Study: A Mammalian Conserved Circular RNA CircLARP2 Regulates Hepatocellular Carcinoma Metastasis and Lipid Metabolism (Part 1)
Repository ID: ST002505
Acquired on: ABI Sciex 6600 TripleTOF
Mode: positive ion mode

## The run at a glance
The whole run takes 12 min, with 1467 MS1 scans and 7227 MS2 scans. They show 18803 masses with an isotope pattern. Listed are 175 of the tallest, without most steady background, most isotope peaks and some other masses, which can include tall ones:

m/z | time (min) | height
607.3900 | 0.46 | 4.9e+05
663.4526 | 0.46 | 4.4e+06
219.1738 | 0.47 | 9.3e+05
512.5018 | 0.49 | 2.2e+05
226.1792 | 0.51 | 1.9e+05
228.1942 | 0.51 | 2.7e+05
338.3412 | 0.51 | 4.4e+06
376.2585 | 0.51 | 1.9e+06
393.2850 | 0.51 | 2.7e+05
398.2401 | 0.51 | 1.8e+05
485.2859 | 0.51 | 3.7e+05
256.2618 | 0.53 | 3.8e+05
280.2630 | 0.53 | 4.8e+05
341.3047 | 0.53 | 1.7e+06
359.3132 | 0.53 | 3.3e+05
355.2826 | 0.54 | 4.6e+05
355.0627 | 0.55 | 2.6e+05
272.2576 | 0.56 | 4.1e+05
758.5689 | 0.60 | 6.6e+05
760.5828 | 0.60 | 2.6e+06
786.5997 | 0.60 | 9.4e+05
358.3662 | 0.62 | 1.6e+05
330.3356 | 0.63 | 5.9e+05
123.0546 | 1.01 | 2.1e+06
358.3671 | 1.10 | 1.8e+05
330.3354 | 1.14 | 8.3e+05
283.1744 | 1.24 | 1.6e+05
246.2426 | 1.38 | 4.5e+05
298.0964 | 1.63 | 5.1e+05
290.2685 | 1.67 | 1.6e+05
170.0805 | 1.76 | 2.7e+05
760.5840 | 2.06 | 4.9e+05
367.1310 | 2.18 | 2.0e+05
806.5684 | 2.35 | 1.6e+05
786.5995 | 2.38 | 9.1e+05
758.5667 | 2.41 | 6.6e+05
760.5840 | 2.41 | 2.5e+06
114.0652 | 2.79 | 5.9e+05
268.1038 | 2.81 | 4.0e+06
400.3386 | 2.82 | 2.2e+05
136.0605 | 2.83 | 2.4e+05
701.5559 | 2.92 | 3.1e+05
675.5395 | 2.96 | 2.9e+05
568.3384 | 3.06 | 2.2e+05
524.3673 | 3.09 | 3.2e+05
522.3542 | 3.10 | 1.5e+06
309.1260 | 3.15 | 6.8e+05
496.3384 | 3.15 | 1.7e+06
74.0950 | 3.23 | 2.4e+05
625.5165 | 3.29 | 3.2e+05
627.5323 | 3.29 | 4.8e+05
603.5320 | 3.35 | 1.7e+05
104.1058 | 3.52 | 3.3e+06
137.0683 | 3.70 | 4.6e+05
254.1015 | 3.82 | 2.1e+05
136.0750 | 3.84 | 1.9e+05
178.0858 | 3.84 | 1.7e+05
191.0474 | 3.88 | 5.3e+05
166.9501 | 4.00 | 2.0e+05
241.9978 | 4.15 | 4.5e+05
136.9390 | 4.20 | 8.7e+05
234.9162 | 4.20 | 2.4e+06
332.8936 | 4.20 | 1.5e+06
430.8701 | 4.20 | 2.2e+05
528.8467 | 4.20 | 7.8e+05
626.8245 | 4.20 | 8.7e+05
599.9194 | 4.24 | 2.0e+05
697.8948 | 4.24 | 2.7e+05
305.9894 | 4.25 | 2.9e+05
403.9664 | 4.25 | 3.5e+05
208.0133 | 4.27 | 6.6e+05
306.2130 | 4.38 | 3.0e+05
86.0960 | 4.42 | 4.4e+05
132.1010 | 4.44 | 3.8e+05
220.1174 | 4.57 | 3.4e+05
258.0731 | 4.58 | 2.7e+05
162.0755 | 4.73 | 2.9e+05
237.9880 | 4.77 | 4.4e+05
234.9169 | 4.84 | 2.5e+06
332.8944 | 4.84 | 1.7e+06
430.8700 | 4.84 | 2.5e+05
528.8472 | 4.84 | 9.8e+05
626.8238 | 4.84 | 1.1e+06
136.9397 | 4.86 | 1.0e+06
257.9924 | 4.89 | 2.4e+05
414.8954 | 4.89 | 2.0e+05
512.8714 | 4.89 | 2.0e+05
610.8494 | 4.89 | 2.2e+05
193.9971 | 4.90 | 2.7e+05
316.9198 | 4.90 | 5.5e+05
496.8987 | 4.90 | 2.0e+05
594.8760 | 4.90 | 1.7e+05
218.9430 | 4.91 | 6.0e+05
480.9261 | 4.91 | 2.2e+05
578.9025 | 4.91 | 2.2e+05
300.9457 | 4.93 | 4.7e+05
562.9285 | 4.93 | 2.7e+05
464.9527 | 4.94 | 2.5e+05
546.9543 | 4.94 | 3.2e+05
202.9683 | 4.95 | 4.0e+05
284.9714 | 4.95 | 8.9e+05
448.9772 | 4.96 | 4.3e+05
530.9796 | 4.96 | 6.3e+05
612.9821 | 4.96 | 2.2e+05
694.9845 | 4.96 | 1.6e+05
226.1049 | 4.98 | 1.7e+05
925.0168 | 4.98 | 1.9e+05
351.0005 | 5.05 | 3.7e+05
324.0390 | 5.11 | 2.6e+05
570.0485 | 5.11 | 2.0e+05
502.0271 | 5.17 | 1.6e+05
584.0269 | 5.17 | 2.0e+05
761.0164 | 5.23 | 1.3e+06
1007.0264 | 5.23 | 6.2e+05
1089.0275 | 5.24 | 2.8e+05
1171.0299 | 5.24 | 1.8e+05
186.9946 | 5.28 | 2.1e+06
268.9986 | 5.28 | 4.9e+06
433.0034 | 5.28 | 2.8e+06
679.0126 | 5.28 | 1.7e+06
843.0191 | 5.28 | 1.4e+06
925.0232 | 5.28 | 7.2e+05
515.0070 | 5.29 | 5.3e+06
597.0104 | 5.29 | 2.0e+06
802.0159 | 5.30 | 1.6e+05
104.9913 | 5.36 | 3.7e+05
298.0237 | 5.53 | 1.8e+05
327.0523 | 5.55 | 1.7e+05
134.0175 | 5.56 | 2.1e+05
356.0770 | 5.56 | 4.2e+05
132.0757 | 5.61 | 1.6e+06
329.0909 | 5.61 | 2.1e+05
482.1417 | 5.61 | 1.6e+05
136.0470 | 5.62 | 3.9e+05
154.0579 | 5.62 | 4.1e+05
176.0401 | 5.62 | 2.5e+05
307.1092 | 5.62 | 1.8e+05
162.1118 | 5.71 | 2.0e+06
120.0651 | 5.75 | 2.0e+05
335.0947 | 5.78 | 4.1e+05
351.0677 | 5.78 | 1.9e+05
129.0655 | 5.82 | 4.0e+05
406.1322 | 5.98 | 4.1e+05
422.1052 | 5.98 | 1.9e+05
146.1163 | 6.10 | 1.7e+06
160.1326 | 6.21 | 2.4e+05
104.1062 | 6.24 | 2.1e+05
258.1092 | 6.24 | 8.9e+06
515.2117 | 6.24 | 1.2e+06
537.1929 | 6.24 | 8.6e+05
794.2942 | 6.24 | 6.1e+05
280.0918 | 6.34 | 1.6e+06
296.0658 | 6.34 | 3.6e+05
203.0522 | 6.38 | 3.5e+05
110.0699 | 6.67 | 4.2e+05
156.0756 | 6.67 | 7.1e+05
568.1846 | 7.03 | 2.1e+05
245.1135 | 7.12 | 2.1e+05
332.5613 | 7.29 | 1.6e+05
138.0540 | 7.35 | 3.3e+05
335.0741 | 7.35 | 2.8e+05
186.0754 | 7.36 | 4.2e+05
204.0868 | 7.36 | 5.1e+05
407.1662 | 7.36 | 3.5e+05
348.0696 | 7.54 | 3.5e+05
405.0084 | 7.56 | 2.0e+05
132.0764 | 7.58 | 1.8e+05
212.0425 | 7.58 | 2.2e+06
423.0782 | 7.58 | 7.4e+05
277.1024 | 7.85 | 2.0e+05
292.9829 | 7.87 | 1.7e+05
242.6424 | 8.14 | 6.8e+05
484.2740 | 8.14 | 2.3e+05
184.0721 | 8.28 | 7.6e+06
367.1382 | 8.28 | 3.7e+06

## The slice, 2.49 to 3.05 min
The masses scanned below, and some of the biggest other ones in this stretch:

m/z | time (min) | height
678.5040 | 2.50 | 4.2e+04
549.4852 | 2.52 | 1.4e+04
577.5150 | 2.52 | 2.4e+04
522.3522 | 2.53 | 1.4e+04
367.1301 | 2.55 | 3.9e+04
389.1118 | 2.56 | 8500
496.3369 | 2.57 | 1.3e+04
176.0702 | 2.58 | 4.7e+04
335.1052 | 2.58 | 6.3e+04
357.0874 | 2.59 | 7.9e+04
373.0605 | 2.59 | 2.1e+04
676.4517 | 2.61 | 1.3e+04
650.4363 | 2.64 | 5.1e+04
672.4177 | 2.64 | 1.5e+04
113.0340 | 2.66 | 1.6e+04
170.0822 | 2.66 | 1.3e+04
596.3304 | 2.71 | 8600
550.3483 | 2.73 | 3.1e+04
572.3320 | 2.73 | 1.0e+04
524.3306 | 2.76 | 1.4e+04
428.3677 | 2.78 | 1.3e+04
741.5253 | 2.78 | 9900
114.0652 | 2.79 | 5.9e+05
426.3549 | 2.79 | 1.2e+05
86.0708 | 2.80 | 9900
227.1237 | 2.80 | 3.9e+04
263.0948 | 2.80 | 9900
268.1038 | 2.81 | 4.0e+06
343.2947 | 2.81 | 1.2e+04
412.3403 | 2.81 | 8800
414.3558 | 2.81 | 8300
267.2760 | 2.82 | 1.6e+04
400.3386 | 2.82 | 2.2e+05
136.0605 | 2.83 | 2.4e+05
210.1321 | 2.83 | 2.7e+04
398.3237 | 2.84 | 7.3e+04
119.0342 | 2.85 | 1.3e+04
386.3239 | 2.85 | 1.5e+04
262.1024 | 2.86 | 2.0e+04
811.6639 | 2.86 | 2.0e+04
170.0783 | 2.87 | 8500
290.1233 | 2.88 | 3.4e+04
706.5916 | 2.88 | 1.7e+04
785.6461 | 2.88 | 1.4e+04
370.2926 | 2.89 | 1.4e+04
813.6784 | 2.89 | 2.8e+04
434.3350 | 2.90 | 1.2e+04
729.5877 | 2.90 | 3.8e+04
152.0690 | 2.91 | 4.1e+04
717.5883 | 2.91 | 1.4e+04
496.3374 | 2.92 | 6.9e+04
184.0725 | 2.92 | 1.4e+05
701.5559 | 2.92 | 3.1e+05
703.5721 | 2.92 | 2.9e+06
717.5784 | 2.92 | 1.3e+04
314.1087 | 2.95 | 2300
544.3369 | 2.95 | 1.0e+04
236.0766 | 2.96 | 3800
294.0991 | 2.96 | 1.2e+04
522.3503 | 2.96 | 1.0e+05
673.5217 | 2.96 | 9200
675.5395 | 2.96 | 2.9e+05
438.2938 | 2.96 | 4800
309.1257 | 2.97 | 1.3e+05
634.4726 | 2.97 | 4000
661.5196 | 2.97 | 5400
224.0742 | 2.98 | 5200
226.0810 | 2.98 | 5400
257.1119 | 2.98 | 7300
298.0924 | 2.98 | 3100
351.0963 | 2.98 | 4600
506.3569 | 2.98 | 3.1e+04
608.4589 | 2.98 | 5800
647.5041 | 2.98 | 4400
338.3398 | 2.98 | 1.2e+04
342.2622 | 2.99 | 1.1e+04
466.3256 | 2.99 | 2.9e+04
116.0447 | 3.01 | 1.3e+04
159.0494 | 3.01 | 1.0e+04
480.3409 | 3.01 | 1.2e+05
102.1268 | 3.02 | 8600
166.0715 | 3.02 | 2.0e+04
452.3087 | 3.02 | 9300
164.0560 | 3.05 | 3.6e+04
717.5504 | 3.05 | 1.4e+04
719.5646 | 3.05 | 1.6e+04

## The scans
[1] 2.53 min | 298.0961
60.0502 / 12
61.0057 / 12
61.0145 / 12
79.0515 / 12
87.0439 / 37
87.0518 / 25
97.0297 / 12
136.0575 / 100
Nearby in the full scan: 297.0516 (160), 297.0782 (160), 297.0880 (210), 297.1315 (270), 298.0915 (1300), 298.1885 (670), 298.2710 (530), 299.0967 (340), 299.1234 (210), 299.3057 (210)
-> Ion formula C11H16N5O3S+; adduct and structure open. This scan alone may not settle the call. Some main peaks are unassigned, so the spectrum may be mixed.

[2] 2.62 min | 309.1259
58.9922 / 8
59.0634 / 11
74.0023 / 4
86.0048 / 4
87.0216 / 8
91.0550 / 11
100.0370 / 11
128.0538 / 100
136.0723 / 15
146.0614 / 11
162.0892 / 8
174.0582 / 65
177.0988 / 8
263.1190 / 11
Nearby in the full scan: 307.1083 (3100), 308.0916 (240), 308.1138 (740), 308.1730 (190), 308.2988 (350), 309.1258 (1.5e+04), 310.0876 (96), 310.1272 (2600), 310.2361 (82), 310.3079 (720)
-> [M+H]+ of C15H20N2O3S, probably benzylpenilloic acid, CC1(C)SC(CNC(=O)Cc2ccccc2)NC1C(=O)O. Confidence 0.76.
Assigned peaks:
m/z 263.1190 C14H19N2OS+ (loss of CH2O2)
m/z 174.0582 C7H12NO2S+ from *CC1NC(C(=O)O)C(C)(C)S1
m/z 128.0538 C6H10NS+
m/z 91.0550 C7H7+ benzyl/tropylium
Structure candidates for C15H20N2O3S [M+H]+, most likely first:
benzylpenilloic acid, CC1(C)SC(CNC(=O)Cc2ccccc2)NC1C(=O)O 76%
other 24%

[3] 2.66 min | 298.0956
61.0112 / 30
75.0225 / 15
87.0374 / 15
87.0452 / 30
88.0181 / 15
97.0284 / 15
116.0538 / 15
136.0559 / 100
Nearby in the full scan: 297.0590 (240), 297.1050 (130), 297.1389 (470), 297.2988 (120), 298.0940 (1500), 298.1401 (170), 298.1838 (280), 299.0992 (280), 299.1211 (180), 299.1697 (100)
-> Likely 5'-methylthioadenosine, CSCC1OC(n2cnc3c(N)ncnc32)C(O)C1O or a close isomer (C11H15N5O3S, [M+H]+). This scan alone may not settle the call. Confidence 0.71.
Assigned peaks:
m/z 116.0538 C5H10NS+
m/z 97.0284 C5H5O2+
m/z 61.0112 C2H5S+
Structure candidates for C11H15N5O3S [M+H]+, most likely first:
5'-methylthioadenosine, CSCC1OC(n2cnc3c(N)ncnc32)C(O)C1O 40%
other 60%

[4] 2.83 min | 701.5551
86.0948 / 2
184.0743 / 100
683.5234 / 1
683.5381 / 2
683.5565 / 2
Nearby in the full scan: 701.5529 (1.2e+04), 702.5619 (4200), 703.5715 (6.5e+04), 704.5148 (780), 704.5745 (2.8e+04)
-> Lipid: SM 34:2;O2 (C39H77N2O6P, [M+H]+). Sum composition; the individual chains are not resolved.

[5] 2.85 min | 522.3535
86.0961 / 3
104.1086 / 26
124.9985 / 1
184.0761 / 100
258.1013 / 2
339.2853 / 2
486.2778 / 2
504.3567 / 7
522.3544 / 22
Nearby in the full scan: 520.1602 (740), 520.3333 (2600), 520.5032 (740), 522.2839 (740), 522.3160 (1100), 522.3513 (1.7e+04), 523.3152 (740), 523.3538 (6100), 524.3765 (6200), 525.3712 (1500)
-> Lipid LPC 18:1 (C26H52NO7P, [M+H]+), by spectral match. The chain is known only by its carbons and double bonds.
Assigned peaks:
m/z 522.3544 precursor
m/z 184.0761 C12H10NO+
m/z 124.9985 C2H6O4P+
m/z 86.0961 C5H12N+

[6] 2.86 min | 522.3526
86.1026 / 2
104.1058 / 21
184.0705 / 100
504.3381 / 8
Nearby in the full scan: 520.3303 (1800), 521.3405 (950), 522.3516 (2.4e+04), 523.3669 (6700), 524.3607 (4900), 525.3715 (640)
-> Ion formula C26H53NO7P+; adduct and structure open. This scan alone may not settle the call.

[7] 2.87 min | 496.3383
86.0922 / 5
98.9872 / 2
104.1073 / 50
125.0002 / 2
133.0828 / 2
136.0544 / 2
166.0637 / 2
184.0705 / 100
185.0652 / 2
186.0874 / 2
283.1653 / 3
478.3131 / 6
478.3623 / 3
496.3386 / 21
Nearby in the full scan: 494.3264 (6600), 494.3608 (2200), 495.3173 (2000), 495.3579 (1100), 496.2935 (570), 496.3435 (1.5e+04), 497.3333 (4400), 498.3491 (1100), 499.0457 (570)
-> Best ion formula, uncertain: C24H51NO7P+. This ion alone may not settle the call.

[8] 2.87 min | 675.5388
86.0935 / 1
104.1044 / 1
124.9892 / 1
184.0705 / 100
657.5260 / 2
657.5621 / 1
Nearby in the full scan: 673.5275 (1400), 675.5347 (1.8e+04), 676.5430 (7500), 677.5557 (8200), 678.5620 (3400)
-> Best ion formula, uncertain: C37H76N2O6P+. This scan alone may not settle the call.

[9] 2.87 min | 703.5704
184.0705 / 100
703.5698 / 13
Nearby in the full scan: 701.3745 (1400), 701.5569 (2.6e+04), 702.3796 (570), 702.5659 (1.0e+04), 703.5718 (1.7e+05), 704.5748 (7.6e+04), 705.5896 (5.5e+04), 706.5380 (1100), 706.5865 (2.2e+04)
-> Best ion formula, uncertain: C39H78N2O6P+. What was isolated is the M+2 isotope of that ion.

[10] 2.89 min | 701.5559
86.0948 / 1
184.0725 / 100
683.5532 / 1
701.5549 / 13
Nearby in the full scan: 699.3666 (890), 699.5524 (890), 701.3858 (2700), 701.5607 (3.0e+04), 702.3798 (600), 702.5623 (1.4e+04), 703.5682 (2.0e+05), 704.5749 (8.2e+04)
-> Ion C39H78N2O6P+, likely [M+H]+ of C39H77N2O6P; structure open. Confidence 0.84. Class: Sphingolipids.
Assigned peaks:
m/z 701.5549 precursor
m/z 184.0725 C5H15NO4P+

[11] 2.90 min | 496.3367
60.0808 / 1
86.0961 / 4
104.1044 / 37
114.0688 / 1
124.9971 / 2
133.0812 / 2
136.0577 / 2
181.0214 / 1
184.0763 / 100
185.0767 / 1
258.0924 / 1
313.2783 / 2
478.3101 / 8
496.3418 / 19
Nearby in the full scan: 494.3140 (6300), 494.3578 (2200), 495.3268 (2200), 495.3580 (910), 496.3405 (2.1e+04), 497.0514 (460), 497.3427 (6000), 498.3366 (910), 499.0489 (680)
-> [M]+ of LPC 16:0, C24H51NO7P; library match, given at the level the spectrum supports.
Assigned peaks:
m/z 496.3418 precursor
m/z 184.0763 C12H10NO+
m/z 86.0961 C5H12N+
m/z 60.0808 C3H10N+

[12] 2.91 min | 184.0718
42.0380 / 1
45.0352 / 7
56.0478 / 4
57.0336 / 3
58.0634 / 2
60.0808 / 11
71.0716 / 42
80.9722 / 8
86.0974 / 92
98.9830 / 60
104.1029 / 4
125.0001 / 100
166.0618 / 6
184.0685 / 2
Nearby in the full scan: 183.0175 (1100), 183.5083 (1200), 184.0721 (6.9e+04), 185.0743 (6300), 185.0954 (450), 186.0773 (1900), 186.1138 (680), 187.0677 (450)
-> Elutes with scan 10, which has this ion among its fragments, so it may be a piece broken off in the ion source. Going by this scan only: Ion formula C5H15NO4P+; adduct and structure open. Possibly formed in the source. Confidence 1.00.
Assigned peaks:
m/z 166.0618 C5H13NO3P+ (loss of H2O)
m/z 125.0001 C2H6O4P+ (loss of C3H9N)
m/z 98.9830 H4O4P+ (loss of C5H11N)
m/z 86.0974 C5H12N+ (loss of H3PO4)
m/z 80.9722 H2O3P+
m/z 60.0808 C3H10N+

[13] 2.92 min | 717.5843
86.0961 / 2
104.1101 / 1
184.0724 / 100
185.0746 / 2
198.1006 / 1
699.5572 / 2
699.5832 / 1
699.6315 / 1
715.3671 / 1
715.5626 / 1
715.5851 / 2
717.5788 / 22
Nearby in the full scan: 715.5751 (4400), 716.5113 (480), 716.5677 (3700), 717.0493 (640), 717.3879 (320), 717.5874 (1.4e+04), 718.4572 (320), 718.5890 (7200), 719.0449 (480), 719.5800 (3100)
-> Lipid SM 35:1;O2 (C40H81N2O6P, [M+H]+); chains and positions are not fixed. Confidence 0.96.
Assigned peaks:
m/z 184.0724 C5H15NO4P+

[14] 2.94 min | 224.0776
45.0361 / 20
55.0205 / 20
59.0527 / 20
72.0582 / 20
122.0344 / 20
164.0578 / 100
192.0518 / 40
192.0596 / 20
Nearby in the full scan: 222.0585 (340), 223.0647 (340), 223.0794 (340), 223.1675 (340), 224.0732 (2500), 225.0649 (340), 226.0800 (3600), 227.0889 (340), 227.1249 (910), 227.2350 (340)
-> Best ion formula, uncertain: C8H10N5O3+.

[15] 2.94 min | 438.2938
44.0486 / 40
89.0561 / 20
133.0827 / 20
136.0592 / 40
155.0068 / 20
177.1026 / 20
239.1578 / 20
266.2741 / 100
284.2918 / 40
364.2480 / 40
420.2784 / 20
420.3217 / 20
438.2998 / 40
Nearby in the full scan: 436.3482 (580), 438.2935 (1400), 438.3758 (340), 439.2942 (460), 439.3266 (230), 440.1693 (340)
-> Best ion formula, uncertain: C21H45NO6P+. This scan alone may not settle the call.

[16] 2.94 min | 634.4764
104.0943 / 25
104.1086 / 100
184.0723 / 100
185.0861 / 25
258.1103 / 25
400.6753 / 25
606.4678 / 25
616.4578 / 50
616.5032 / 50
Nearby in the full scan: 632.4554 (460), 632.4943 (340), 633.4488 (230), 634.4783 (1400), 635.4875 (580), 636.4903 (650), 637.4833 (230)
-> Ion formula C34H69NO7P+; adduct and structure open. This scan alone may not settle the call.

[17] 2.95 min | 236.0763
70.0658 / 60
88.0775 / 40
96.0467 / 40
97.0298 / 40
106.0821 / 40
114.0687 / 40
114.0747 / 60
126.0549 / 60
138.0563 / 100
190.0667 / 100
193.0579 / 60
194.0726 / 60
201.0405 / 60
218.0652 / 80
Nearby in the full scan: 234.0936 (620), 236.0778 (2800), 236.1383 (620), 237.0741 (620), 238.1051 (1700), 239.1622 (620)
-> Neutral losses: H2O to 218.0652, H2O + NH3 to 201.0405. Fragments with one fitting formula: 70.0658 C4H8N+.

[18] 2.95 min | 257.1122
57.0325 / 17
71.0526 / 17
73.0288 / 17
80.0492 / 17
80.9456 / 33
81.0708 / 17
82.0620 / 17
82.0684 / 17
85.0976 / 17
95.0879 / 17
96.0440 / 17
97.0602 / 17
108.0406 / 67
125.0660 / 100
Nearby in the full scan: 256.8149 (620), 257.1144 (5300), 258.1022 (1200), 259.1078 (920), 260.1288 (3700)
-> Ion C11H17N2O5+, likely [M+H]+ of C11H16N2O5; structure open. Some main peaks are unassigned, so the spectrum may be mixed.

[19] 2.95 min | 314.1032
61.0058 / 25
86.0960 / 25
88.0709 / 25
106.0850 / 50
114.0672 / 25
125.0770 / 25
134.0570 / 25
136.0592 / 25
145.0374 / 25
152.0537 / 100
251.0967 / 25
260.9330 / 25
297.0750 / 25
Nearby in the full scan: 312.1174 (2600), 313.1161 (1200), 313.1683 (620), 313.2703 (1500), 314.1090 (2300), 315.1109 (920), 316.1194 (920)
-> Neutral losses: NH3 to 297.0750. Fragments with one fitting formula: 106.0850 C4H12NO2+, 86.0960 C5H12N+.

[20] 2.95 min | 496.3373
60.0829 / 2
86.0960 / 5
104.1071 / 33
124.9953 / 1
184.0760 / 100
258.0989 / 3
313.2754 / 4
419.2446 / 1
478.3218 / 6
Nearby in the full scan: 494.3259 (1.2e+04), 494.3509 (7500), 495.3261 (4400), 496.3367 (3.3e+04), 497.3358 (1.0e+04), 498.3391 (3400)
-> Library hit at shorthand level: LPC 16:0 | C24H50NO7P | [M+H]+.
Assigned peaks:
m/z 184.0760 C12H10NO+
m/z 104.1071 C5H14NO+
m/z 86.0960 C5H12N+

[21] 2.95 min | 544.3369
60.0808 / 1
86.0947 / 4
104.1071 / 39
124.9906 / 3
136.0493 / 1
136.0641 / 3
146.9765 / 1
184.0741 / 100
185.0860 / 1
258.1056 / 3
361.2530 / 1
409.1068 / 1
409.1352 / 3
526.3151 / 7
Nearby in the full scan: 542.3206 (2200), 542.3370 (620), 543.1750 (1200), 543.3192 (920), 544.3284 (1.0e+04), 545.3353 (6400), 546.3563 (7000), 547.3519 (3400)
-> [M+H]+ of LPC 20:4, C28H50NO7P (rule-based lipid annotation).
Assigned peaks:
m/z 104.1071 C5H14NO+

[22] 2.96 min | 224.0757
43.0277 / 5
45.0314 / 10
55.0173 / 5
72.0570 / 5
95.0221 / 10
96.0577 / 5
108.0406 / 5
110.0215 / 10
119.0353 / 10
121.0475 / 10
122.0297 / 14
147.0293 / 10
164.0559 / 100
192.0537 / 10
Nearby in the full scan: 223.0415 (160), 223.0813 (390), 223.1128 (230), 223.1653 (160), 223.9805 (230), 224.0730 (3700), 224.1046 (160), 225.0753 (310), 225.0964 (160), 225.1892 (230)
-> Best ion formula, uncertain: C8H10N5O3+. This scan alone may not settle the call. Confidence 0.77.
Assigned peaks:
m/z 164.0559 C6H6N5O+ (loss of C2H4O2)
m/z 119.0353 C5H3N4+
m/z 55.0173 C3H3O+
Structure candidates for C8H9N5O3 [M+H]+, most likely first:
2-amino-6-(methoxymethyl)-3,8-dihydropteridine-4,7-dione, COCc1nc2c(=O)[nH]c(N)nc2[nH]c1=O 8%
methyl 2-(2-amino-6-oxo-1,7-dihydropurin-8-yl)acetate, COC(=O)Cc1nc2nc(N)[nH]c(=O)c2[nH]1 5%
other 87%

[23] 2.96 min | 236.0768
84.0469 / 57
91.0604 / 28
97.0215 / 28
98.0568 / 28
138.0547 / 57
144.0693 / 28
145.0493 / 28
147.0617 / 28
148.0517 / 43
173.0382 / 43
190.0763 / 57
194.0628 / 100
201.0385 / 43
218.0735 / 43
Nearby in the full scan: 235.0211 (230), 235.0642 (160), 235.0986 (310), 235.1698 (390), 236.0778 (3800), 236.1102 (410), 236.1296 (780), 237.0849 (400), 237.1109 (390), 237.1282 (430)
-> Neutral losses: H2O + NH3 to 201.0385.

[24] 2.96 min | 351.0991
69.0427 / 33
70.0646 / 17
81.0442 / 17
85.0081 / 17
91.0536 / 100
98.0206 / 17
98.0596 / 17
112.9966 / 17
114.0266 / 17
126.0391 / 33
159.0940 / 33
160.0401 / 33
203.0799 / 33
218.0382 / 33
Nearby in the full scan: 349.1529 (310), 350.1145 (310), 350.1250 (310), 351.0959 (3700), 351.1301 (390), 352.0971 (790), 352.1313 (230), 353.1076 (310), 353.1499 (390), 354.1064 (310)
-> Best ion formula, uncertain: C16H19N2O5S+. The call may need more than this one scan. Confidence 0.70.
Assigned peaks:
m/z 203.0799 C11H11N2O2+
m/z 160.0401 C9H6NO2+
m/z 126.0391 C2H8NO5+
m/z 98.0596 C5H8NO+
m/z 91.0536 C7H7+
m/z 81.0442 C4H5N2+
m/z 70.0646 C4H8N+
Structure candidates for C16H18N2O5S [M+H]+, most likely first:
Penicillin X, CC1(C)SC2C(NC(=O)Cc3ccc(O)cc3)C(=O)N2C1C(=O)O 24%
penicillin v, CC1(C)SC2C(NC(=O)COc3ccccc3)C(=O)N2C1C(=O)O 8%
CC1(C)SC2C(=O)C(NC(=O)Cc3ccc(O)cc3)N2C1C(=O)O 5%
CC1CSC2C(NC(=O)C(O)c3ccccc3)C(=O)N2C1C(=O)O 3%
CC1(C)SC2C(NC(=O)C(O)c3ccccc3)C(=O)N2C1C(=O)O 3%
other 57%

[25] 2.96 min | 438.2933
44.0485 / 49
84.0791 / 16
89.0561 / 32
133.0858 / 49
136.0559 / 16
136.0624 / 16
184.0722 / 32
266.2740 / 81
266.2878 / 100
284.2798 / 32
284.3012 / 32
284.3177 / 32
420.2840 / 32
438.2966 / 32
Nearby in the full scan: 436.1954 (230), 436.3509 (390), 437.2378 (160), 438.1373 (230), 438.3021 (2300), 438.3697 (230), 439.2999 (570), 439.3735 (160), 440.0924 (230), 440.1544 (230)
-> Ion formula C21H45NO6P+; adduct and structure open. This scan alone may not settle the call.

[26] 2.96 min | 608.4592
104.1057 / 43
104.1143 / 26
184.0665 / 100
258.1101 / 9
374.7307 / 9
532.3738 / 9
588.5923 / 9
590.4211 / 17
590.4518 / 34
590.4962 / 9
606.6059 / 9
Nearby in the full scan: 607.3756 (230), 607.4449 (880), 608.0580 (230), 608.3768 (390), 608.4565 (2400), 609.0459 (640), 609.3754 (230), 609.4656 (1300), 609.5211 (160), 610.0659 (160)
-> Best ion formula, uncertain: C32H67NO7P+.

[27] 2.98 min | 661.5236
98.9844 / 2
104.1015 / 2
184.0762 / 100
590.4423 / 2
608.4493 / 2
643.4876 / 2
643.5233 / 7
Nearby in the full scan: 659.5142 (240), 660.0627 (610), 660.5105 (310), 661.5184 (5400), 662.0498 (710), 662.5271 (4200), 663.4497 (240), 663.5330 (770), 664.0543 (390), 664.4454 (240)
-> Ion C36H74N2O6P+, likely [M+H]+ of C36H73N2O6P; structure open. Confidence 0.99. Class: Sphingolipids.
Assigned peaks:
m/z 184.0762 C12H10NO+

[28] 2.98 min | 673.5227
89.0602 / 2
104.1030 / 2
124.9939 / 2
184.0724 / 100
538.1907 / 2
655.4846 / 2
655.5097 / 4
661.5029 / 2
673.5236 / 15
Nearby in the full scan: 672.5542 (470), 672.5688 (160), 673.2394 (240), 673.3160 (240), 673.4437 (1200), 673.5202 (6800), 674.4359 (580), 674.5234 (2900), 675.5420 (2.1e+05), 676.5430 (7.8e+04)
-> Level 3: SM 32:2;O2 | C37H73N2O6P | [M+H]+.
Assigned peaks:
m/z 673.5236 precursor
m/z 184.0724 C5H15NO4P+

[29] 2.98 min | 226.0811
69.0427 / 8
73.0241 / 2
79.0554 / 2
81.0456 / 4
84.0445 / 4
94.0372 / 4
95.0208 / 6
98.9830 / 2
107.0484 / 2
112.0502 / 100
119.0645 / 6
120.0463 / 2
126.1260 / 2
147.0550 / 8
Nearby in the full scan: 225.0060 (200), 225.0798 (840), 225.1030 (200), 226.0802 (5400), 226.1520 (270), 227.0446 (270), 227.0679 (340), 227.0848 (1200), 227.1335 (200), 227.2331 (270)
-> Tentatively Ancitabine, N=c1ccn2c(n1)OC1C(O)C(CO)OC12 (C9H11N3O4, [M+H]+). Confidence 0.58.
Assigned peaks:
m/z 147.0550 C8H7N2O+ (loss of CH5NO3)
m/z 112.0502 C4H6N3O+
Structure candidates for C9H11N3O4 [M+H]+, most likely first:
Ancitabine, N=c1ccn2c(n1)OC1C(O)C(CO)OC12 58%
3'-deoxy-3',4'-didehydro-cytidine, Nc1ccn(C2OC(CO)=CC2O)c(=O)n1 8%
N=c1ccn2c(n1)OCC1C(O)C(O)OC12 8%
N=c1ccn2c(n1)OC1C(CO)C(O)OC12 7%
other 19%

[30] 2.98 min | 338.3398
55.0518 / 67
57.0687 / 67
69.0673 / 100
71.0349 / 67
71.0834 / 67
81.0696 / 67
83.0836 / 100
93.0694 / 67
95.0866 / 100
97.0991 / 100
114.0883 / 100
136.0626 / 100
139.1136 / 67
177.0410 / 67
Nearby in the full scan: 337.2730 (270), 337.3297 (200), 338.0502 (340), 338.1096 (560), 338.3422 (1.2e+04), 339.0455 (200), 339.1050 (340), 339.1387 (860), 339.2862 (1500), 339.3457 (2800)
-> Best ion formula, uncertain: C22H44NO+. Some main peaks are unassigned, so the spectrum may be mixed.

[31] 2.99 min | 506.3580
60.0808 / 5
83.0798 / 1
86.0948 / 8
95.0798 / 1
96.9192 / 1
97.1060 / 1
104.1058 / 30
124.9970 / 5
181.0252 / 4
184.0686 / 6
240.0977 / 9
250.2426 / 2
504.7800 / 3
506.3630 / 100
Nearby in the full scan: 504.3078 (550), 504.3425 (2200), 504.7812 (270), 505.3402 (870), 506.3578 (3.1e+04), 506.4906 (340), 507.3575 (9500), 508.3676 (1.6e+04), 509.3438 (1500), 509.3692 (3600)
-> Best ion formula, uncertain: C26H53NO6P+. This scan alone may not settle the call. Confidence 0.73.
Assigned peaks:
m/z 506.3630 precursor
m/z 240.0977 C8H19NO5P+
m/z 181.0252 C5H10O5P+
m/z 104.1058 C5H14NO+
m/z 60.0808 C3H10N+

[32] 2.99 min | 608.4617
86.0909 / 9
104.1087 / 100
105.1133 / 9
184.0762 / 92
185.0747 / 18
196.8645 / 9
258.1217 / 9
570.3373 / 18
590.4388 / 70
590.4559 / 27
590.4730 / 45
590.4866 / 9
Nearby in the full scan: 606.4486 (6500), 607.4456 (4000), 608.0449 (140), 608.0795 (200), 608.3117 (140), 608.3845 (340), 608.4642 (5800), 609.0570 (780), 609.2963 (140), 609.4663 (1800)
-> Best ion formula, uncertain: C32H67NO7P+.

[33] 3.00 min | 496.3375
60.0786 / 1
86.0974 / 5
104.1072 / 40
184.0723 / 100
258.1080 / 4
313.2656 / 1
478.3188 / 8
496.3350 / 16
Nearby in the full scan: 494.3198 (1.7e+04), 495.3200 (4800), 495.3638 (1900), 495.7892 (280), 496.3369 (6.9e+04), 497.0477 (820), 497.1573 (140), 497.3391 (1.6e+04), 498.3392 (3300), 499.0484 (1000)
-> Lipid: LPC 16:0 (C24H50NO7P, [M+H]+).
Assigned peaks:
m/z 496.3350 precursor
m/z 184.0723 C5H15NO4P+
m/z 104.1072 C5H14NO+
m/z 86.0974 C5H12N+

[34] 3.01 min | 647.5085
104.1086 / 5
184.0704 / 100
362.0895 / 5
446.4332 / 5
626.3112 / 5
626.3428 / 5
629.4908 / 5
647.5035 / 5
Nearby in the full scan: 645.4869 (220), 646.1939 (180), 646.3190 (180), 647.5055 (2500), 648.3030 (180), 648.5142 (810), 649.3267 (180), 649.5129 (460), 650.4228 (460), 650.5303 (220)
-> Best ion formula, uncertain: C35H72N2O6P+.

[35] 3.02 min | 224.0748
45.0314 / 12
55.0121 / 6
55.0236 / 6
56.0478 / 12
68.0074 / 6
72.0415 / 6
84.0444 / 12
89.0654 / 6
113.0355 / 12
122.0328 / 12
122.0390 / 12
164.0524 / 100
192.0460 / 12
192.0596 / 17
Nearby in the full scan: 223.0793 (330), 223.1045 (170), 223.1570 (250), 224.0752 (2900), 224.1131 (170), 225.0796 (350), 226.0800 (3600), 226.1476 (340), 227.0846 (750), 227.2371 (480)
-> Fragments with one fitting formula: 84.0444 C4H6NO+. Ranked ion formulas (unconfirmed): C11H14NO2S+ 0.36.

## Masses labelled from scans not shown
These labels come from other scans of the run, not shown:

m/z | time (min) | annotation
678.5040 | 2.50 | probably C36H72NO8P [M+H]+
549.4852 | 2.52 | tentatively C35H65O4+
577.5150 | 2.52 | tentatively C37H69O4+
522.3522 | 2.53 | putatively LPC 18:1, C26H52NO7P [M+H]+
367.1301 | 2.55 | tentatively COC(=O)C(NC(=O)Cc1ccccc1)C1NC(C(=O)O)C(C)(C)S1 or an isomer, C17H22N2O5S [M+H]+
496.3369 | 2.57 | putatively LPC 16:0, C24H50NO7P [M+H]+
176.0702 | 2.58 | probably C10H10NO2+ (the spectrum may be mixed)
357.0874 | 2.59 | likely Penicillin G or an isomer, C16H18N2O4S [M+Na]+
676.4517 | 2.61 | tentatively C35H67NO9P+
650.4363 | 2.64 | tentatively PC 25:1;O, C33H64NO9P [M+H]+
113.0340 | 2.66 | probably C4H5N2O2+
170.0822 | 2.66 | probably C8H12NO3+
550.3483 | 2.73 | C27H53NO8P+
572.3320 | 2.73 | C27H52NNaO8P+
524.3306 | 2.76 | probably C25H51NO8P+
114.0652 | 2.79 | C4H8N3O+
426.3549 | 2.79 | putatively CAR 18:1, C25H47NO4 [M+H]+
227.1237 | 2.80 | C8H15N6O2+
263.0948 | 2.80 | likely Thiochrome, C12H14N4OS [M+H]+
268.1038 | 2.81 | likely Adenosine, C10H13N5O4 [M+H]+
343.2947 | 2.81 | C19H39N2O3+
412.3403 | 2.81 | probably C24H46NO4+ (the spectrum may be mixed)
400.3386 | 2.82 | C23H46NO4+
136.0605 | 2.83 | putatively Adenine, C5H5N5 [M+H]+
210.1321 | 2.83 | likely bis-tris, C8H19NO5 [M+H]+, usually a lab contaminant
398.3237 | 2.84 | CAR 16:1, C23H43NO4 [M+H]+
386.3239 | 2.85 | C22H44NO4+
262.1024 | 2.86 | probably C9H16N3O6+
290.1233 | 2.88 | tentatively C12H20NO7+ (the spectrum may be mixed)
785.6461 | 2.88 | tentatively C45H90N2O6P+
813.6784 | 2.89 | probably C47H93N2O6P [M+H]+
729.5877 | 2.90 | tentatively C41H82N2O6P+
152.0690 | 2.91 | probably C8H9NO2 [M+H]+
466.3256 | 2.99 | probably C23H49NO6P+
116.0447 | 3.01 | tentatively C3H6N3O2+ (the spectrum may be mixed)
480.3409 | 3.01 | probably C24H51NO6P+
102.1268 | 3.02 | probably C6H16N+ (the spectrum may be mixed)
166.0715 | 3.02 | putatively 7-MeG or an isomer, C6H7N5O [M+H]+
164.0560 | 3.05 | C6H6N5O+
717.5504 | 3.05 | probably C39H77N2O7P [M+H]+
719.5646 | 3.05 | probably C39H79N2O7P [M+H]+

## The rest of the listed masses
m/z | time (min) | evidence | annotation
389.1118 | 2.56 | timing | probably [M+Na]+ of the molecule that gives 367.1301 (C17H22N2O5S)
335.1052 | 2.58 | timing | probably [M+H]+ of the molecule that gives 357.0874 (likely Penicillin G or an isomer)
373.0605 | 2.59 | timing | probably [M+K]+ of the molecule that gives 357.0874 (likely Penicillin G or an isomer)
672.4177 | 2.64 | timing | probably [M+Na]+ of the molecule that gives 650.4363 (tentatively PC 25:1;O)
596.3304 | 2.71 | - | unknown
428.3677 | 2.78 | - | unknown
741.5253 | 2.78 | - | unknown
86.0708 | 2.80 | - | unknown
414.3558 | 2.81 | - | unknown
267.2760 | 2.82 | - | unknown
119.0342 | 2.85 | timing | probably [M+H-NH3]+ of the molecule that gives 136.0605 (putatively Adenine)
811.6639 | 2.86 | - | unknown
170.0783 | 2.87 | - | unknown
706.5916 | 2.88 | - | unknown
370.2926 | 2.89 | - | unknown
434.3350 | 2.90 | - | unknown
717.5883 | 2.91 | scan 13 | SM 35:1;O2, C40H81N2O6P [M+H]+
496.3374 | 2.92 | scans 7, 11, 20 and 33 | putatively LPC 16:0, C24H51NO7P [M]+
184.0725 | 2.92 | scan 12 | C5H15NO4P+
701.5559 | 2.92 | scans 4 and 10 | SM 34:2;O2, C39H77N2O6P [M+H]+
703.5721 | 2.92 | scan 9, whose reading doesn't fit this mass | unknown
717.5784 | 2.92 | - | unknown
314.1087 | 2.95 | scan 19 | unknown
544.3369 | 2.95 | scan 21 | LPC 20:4, C28H50NO7P [M+H]+
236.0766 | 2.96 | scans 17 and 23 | unknown
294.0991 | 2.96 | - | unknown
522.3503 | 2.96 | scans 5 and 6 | putatively LPC 18:1, C26H52NO7P [M+H]+
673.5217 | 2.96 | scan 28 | SM 32:2;O2, C37H73N2O6P [M+H]+
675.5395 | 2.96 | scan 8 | tentatively C37H76N2O6P+
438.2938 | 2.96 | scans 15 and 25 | tentatively C21H45NO6P+
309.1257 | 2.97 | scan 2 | likely benzylpenilloic acid, C15H20N2O3S [M+H]+
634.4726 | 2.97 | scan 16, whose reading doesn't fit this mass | unknown
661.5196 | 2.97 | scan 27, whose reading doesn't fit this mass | unknown
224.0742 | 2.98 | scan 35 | unknown
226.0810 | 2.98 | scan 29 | tentatively Ancitabine, C9H11N3O4 [M+H]+
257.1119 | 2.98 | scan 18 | probably C11H16N2O5 [M+H]+ (the spectrum may be mixed)
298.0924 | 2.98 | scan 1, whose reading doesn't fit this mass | unknown
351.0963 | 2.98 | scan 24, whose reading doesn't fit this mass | unknown
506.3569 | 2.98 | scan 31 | tentatively C26H53NO6P+
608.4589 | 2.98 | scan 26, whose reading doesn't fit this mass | unknown
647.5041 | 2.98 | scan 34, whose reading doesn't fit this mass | unknown
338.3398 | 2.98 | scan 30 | tentatively C22H44NO+ (the spectrum may be mixed)
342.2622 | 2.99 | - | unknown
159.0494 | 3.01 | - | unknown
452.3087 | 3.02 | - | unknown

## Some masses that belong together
- At 2.55 min, 2 masses probably come from one molecule, tentatively COC(=O)C(NC(=O)Cc1ccccc1)C1NC(C(=O)O)C(C)(C)S1 or an isomer (C17H22N2O5S): 367.1301 [M+H]+ and 389.1118 [M+Na]+.
- At 2.59 min, 3 masses probably come from one molecule, likely Penicillin G or an isomer (C16H18N2O4S): 357.0874 [M+Na]+, 335.1052 [M+H]+ and 373.0605 [M+K]+.
- At 2.64 min, 2 masses probably come from one molecule, tentatively PC 25:1;O (C33H64NO9P): 650.4363 [M+H]+ and 672.4177 [M+Na]+.
- At 2.83 min, 2 masses probably come from one molecule, putatively Adenine (C5H5N5): 136.0605 [M+H]+ and 119.0342 [M+H-NH3]+.